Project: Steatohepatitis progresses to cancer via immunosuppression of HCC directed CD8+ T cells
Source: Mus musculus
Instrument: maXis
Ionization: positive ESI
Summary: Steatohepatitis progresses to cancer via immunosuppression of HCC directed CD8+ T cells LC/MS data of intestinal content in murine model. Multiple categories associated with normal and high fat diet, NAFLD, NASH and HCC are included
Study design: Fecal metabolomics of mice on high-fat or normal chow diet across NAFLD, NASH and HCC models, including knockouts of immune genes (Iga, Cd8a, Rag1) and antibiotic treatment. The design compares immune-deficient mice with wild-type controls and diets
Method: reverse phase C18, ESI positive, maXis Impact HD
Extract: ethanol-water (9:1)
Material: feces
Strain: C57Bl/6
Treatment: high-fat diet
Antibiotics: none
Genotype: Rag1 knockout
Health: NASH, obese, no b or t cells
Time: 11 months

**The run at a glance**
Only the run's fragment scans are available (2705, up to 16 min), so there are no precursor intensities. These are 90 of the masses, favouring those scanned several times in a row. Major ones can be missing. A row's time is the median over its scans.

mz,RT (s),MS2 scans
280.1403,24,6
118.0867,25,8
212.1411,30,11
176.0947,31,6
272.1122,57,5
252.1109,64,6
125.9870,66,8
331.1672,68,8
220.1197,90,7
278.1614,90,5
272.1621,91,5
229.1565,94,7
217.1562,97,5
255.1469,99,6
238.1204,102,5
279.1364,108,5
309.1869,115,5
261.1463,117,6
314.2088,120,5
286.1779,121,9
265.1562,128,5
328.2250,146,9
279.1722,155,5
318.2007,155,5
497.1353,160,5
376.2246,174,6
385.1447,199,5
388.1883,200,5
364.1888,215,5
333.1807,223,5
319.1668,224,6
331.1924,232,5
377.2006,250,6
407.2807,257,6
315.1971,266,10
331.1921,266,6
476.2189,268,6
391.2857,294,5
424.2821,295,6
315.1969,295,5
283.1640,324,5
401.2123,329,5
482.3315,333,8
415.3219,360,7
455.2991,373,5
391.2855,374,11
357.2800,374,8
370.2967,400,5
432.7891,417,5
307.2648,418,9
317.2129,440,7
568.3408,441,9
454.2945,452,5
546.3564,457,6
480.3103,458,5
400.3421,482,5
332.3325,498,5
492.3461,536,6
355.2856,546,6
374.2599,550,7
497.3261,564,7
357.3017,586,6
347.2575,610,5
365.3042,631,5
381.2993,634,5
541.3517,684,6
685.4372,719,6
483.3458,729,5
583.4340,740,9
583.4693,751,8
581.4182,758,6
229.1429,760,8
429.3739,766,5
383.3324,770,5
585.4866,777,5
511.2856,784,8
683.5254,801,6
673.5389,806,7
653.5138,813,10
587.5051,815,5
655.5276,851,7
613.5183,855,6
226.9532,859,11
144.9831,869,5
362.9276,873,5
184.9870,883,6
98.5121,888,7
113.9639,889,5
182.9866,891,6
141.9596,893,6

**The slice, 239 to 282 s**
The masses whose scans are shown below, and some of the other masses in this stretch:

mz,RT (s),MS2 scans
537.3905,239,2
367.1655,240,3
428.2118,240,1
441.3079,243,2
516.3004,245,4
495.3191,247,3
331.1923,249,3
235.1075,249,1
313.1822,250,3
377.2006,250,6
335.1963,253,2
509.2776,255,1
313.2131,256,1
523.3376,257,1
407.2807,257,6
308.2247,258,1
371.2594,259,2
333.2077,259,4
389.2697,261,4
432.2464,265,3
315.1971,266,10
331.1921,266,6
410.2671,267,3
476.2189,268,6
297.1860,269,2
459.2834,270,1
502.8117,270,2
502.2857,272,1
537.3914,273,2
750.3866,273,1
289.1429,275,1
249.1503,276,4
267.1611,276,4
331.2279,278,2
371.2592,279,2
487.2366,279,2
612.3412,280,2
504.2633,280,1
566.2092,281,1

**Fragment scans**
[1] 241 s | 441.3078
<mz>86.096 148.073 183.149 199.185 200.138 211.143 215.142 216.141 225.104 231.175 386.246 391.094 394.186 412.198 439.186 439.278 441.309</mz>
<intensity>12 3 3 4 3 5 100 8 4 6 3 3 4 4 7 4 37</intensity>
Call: Likely formula C22H40N4O5 ([M+H]+, ion C22H41N4O5+). Confidence 0.92. Class: Polypeptides.
Ranked candidates for C22H40N4O5 [M+H]+: CC(C)CC(N)C(=O)NC(CC(C)C)C(=O)N1CCCC1C(=O)NC(C(=O)O)C(C)C (in silico): 5%; CCC(C)C(NC(=O)C(N)CC(C)C)C(=O)N1CCCC1C(=O)NC(C(=O)O)C(C)C (in silico): 3%; CCC(C)C(N)C(=O)NC(CC(C)C)C(=O)N1CCCC1C(=O)NC(C(=O)O)C(C)C (in silico): 3%; other: 89%
Peak assignments: 441.309 = C22H41N4O5+ (precursor); 231.175 = C16H23O+; 215.142 = C13H17N3+•; 86.096 = C5H12N+

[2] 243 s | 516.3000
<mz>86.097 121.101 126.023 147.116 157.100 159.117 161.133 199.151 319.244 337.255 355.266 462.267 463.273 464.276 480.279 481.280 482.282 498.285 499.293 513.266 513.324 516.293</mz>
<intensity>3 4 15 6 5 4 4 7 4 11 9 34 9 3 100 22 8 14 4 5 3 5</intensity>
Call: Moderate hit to taurohyocholic acid, CC(CCC(=O)NCCS(=O)(=O)O)C1CCC2C3C(O)C(O)C4CC(O)CCC4(C)C3CCC12C; C26H45NO7S as [M+H]+. The formula is firmer than the structure. Belongs to Lipids and lipid-like molecules / Steroids and steroid derivatives.
Peak assignments: 480.279 = C26H42NO5S+ loss of 2 H2O; 337.255 = C24H33O+; 319.244 = C24H31+; 126.023 = C2H8NO3S+

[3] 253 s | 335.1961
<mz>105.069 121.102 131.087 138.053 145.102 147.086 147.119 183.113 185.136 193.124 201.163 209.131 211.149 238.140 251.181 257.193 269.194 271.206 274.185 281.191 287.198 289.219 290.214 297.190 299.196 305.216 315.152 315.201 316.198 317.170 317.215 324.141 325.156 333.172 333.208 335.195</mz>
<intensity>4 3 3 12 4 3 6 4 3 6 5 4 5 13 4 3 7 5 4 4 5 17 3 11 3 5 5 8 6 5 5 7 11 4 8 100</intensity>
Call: Tentative composition C16H28N2NaO4+. This scan alone may not settle the call.

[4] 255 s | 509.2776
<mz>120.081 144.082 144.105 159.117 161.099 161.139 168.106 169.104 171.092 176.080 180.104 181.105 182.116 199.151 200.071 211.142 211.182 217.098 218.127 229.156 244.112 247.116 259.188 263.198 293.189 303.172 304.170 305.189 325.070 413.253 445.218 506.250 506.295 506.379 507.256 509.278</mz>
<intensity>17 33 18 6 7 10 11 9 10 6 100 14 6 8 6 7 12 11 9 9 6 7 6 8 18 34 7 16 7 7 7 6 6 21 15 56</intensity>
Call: Low-mass fragments fit 171.092 C11H11N2+, 159.117 C12H15+, 144.082 C10H10N+, 120.081 C8H10N+. Possible markers: 120.081 (phenylalanine immonium).

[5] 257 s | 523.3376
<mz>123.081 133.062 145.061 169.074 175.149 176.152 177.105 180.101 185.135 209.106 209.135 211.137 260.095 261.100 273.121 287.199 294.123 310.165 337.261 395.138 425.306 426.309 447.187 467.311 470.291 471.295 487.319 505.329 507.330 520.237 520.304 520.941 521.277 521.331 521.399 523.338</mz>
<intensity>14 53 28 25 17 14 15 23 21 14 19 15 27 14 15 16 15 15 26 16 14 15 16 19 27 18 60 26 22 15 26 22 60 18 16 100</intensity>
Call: Likely formula C28H46N2O7 ([M+H]+, ion C28H47N2O7+). Confidence 0.85. Class: Steroids and steroid derivatives. This scan alone may not settle the call.
Peak assignments: 523.338 = C28H47N2O7+ (precursor); 505.329 = C28H45N2O6+ loss of H2O; 487.319 = C28H43N2O5+ loss of 2 H2O; 470.291 = C28H40NO5+ loss of 2 H2O + NH3; 426.309 = C23H42N2O5+•; 425.306 = C23H41N2O5+ loss of C5H6O2; 337.261 = C17H37O6+; 310.165 = C16H24NO5+; 294.123 = C14H18N2O5+•; 287.199 = C14H27N2O4+; 273.121 = C12H19NO6+•; 261.100 = C11H17O7+; 260.095 = C14H14NO4+; 211.137 = C15H17N+•; 209.135 = C16H17+; 209.106 = C11H15NO3+•; 175.149 = C13H19+; 169.074 = C8H11NO3+•; 145.061 = C5H9N2O3+; 133.062 = C4H9N2O3+; 123.081 = C8H11O+

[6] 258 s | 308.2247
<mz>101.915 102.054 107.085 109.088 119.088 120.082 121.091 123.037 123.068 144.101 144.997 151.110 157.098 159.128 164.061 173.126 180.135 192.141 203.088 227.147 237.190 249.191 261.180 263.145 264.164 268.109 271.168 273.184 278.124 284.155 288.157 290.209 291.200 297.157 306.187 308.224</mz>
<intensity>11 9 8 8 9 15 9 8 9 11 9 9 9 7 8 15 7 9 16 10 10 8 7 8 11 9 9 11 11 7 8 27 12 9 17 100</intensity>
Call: Tentative composition C18H30NO3+. This scan alone may not settle the call.

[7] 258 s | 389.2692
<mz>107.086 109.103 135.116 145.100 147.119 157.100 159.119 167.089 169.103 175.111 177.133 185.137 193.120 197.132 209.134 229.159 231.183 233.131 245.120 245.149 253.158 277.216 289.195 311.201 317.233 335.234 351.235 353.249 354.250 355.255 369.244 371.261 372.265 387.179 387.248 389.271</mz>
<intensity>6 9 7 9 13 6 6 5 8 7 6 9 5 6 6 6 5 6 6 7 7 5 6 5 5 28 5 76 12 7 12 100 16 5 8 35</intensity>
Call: Ion formula C24H37O4+; adduct and structure open. Confidence 1.00. Class: Steroids and steroid derivatives.
Ranked candidates: 3beta-Hydroxy-11-oxo-5beta-chol-8-en-24-oic Acid, CC(CCC(=O)O)C1CCC2C3=C(C(=O)CC21C)C1(C)CCC(O)CC1CC3 as [M+H]+: 4%; 3,12-Diketocholanic acid, CC(CCC(=O)O)C1CCC2C3CCC4CC(=O)CCC4(C)C3CC(=O)C12C as [M+H]+: 4%; 3beta,7alpha,12alpha-Trihydroxychol-5-en-24-oic Acid, CC(CCC(=O)O)C1CCC2C3C(O)C=C4CC(O)CCC4(C)C3CC(O)C12C as [M+H-H2O]+: 3%; other: 89%
Peak assignments: 389.271 = C24H37O4+ (precursor); 371.261 = C24H35O3+ loss of H2O; 353.249 = C24H33O2+ loss of 2 H2O; 311.201 = C21H27O2+; 289.195 = C22H25+; 277.216 = C18H29O2+; 245.120 = C15H17O3+; 229.159 = C16H21O+; 209.134 = C16H17+; 169.103 = C13H13+; 147.119 = C11H15+; 109.103 = C8H13+; 107.086 = C8H11+

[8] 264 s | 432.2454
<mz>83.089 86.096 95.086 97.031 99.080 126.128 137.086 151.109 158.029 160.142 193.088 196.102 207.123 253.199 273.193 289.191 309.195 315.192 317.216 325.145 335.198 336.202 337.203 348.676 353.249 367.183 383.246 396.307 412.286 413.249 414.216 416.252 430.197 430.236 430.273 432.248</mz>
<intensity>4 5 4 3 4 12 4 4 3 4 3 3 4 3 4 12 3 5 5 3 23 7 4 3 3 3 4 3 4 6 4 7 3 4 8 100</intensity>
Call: Tentative composition C21H35N3NaO5+. This scan alone may not settle the call.

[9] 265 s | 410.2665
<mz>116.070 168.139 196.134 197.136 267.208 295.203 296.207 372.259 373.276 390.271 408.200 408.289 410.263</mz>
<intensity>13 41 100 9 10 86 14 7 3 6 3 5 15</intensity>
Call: Likely formula C21H35N3O5 ([M+H]+, ion C21H36N3O5+). Confidence 0.97. Class: Carboxylic acids and derivatives.
Peak assignments: 410.263 = C21H36N3O5+ (precursor); 295.203 = C16H27N2O3+; 267.208 = C15H27N2O2+; 196.134 = C11H18NO2+; 168.139 = C10H18NO+; 116.070 = C5H10NO2+

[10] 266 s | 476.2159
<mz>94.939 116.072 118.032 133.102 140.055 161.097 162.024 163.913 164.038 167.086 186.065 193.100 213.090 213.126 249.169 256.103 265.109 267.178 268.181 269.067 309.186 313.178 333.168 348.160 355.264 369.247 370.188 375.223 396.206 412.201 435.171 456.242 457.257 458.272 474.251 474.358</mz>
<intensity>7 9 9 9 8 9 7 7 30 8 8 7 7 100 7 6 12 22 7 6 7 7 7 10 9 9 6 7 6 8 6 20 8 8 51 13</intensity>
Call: Low-mass fragments fit 133.102 C10H13+, 116.072 C5H10NO2+.

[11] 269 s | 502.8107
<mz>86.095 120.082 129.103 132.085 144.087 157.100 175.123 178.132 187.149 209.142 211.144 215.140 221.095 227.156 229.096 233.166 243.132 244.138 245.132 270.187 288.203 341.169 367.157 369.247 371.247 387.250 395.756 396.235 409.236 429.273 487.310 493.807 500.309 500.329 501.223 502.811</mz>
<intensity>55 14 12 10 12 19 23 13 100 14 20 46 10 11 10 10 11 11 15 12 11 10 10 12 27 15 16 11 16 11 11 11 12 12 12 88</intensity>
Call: Low-mass fragments fit 129.103 C6H13N2O+, 120.082 C8H10N+.

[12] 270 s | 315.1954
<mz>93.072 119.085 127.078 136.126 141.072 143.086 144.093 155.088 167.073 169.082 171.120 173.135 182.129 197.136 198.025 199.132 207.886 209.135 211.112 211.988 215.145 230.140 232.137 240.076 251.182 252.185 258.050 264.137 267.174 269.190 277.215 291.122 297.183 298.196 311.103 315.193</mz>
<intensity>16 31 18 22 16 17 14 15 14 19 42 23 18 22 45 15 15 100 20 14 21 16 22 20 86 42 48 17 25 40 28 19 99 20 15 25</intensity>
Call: Tentative composition C20H27O3+. Much of the strong signal is not assigned to this ion.

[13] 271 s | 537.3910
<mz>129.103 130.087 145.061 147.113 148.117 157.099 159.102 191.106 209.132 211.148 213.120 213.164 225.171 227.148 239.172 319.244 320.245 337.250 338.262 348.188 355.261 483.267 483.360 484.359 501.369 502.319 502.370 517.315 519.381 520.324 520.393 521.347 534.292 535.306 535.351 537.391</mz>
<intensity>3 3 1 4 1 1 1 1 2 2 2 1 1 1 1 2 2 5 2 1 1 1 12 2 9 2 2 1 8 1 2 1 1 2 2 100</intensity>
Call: Likely formula C30H52N2O6 ([M+H]+, ion C30H53N2O6+). Confidence 0.95.
Peak assignments: 537.391 = C30H53N2O6+ (precursor); 520.393 = C30H52N2O5+•; 519.381 = C30H51N2O5+ loss of H2O; 501.369 = C30H49N2O4+ loss of 2 H2O; 483.360 = C30H47N2O3+ loss of 3 H2O; 355.261 = C19H35N2O4+; 337.250 = C19H33N2O3+; 320.245 = C16H34NO5+; 213.164 = C16H21+; 211.148 = C16H19+; 159.102 = C8H15O3+; 147.113 = C6H15N2O2+; 145.061 = C5H9N2O3+; 130.087 = C6H12NO2+; 129.103 = C6H13N2O+

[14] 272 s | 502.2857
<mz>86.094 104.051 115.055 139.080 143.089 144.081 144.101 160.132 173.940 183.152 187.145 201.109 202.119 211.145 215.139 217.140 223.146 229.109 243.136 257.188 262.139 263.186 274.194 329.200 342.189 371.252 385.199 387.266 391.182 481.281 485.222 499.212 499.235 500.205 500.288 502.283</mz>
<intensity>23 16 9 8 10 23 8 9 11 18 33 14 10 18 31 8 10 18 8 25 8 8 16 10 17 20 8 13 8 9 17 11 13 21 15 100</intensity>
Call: Low-mass fragments fit 144.081 C10H10N+, 115.055 C9H7+, 104.051 C7H6N+.

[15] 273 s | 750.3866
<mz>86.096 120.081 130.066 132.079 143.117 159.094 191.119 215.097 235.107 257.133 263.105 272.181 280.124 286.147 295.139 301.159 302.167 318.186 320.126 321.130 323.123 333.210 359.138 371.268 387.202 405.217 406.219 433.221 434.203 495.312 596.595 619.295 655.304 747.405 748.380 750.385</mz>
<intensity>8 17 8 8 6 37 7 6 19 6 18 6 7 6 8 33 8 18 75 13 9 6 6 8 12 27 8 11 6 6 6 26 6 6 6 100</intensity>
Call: Likely formula C38H51N7O9 ([M+H]+, ion C38H52N7O9+). Confidence 0.83. Class: Polypeptides.
Peak assignments: 434.203 = C15H28N7O8+; 371.268 = C18H35N4O4+; 318.186 = C22H24NO+; 257.133 = C20H17+; 191.119 = C11H15N2O+; 130.066 = C9H8N+; 120.081 = C8H10N+; 86.096 = C5H12N+

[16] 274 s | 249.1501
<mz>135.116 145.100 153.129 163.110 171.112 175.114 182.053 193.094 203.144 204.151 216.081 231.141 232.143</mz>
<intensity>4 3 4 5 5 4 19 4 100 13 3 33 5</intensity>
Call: Ion formula C15H21O3+; adduct and structure open. This scan alone may not settle the call. Confidence 0.97.
Peak assignments: 203.144 = C14H19O+ loss of CH2O2

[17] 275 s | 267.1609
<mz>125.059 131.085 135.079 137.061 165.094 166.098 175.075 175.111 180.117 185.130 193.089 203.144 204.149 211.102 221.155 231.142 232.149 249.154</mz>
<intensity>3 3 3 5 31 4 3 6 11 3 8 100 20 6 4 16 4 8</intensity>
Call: Tentative composition C15H23O4+. This scan alone may not settle the call. Confidence 0.88.
Peak assignments: 203.144 = C14H19O+ loss of CH2O2 + H2O; 137.061 = C8H9O2+

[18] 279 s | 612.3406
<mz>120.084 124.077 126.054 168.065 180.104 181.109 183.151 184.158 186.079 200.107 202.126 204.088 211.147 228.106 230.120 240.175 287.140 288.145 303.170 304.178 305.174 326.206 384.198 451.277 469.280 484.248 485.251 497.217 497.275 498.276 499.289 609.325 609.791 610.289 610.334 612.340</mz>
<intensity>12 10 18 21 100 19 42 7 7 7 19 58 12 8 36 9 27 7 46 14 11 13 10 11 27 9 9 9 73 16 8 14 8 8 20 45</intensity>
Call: Tentative composition C32H46N5O7+. This scan alone may not settle the call. Confidence 0.63.
Peak assignments: 484.248 = C26H34N3O6+; 469.280 = C23H39N3O7+•; 451.277 = C31H35N2O+; 287.140 = C16H19N2O3+; 240.175 = C17H22N+; 230.120 = C14H16NO2+; 200.107 = C13H14NO+; 186.079 = C9H8N5+; 184.158 = C8H18N5+; 183.151 = C10H19N2O+; 126.054 = C4H6N4O+•; 124.077 = C7H10NO+

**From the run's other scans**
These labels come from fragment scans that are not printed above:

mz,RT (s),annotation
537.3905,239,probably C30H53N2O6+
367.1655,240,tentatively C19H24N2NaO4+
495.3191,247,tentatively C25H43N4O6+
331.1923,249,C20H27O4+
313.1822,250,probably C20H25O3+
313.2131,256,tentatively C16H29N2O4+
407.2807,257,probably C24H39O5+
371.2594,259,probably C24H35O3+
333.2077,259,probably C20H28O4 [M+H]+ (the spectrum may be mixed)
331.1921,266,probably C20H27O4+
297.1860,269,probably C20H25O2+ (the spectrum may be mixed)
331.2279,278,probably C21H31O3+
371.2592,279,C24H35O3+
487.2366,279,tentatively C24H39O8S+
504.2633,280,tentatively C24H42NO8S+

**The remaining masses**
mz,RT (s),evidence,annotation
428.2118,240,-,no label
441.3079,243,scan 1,probably C22H40N4O5 [M+H]+
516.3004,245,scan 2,"tentatively taurohyocholic acid or an isomer, C26H45NO7S [M+H]+"
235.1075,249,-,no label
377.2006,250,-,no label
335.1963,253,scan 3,tentatively C16H28N2NaO4+
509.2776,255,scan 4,no label
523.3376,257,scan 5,probably C28H46N2O7 [M+H]+
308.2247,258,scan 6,tentatively C18H30NO3+
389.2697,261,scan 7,C24H37O4+
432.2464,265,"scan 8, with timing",probably [M+Na]+ of the molecule that gives 410.2671 (C21H35N3O5)
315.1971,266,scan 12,tentatively C20H27O3+ (the spectrum may be mixed)
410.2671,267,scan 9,probably C21H35N3O5 [M+H]+
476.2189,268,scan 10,no label
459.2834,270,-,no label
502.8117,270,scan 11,no label
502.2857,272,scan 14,no label
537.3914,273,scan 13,probably C30H52N2O6 [M+H]+
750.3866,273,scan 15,probably C38H51N7O9 [M+H]+
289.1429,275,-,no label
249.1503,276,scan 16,probably C15H21O3+
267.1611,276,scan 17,tentatively C15H23O4+
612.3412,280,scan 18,tentatively C32H46N5O7+
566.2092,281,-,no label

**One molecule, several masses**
- At 267 s, 2 masses probably come from one molecule, C21H35N3O5: 410.2671 [M+H]+ and 432.2464 [M+Na]+.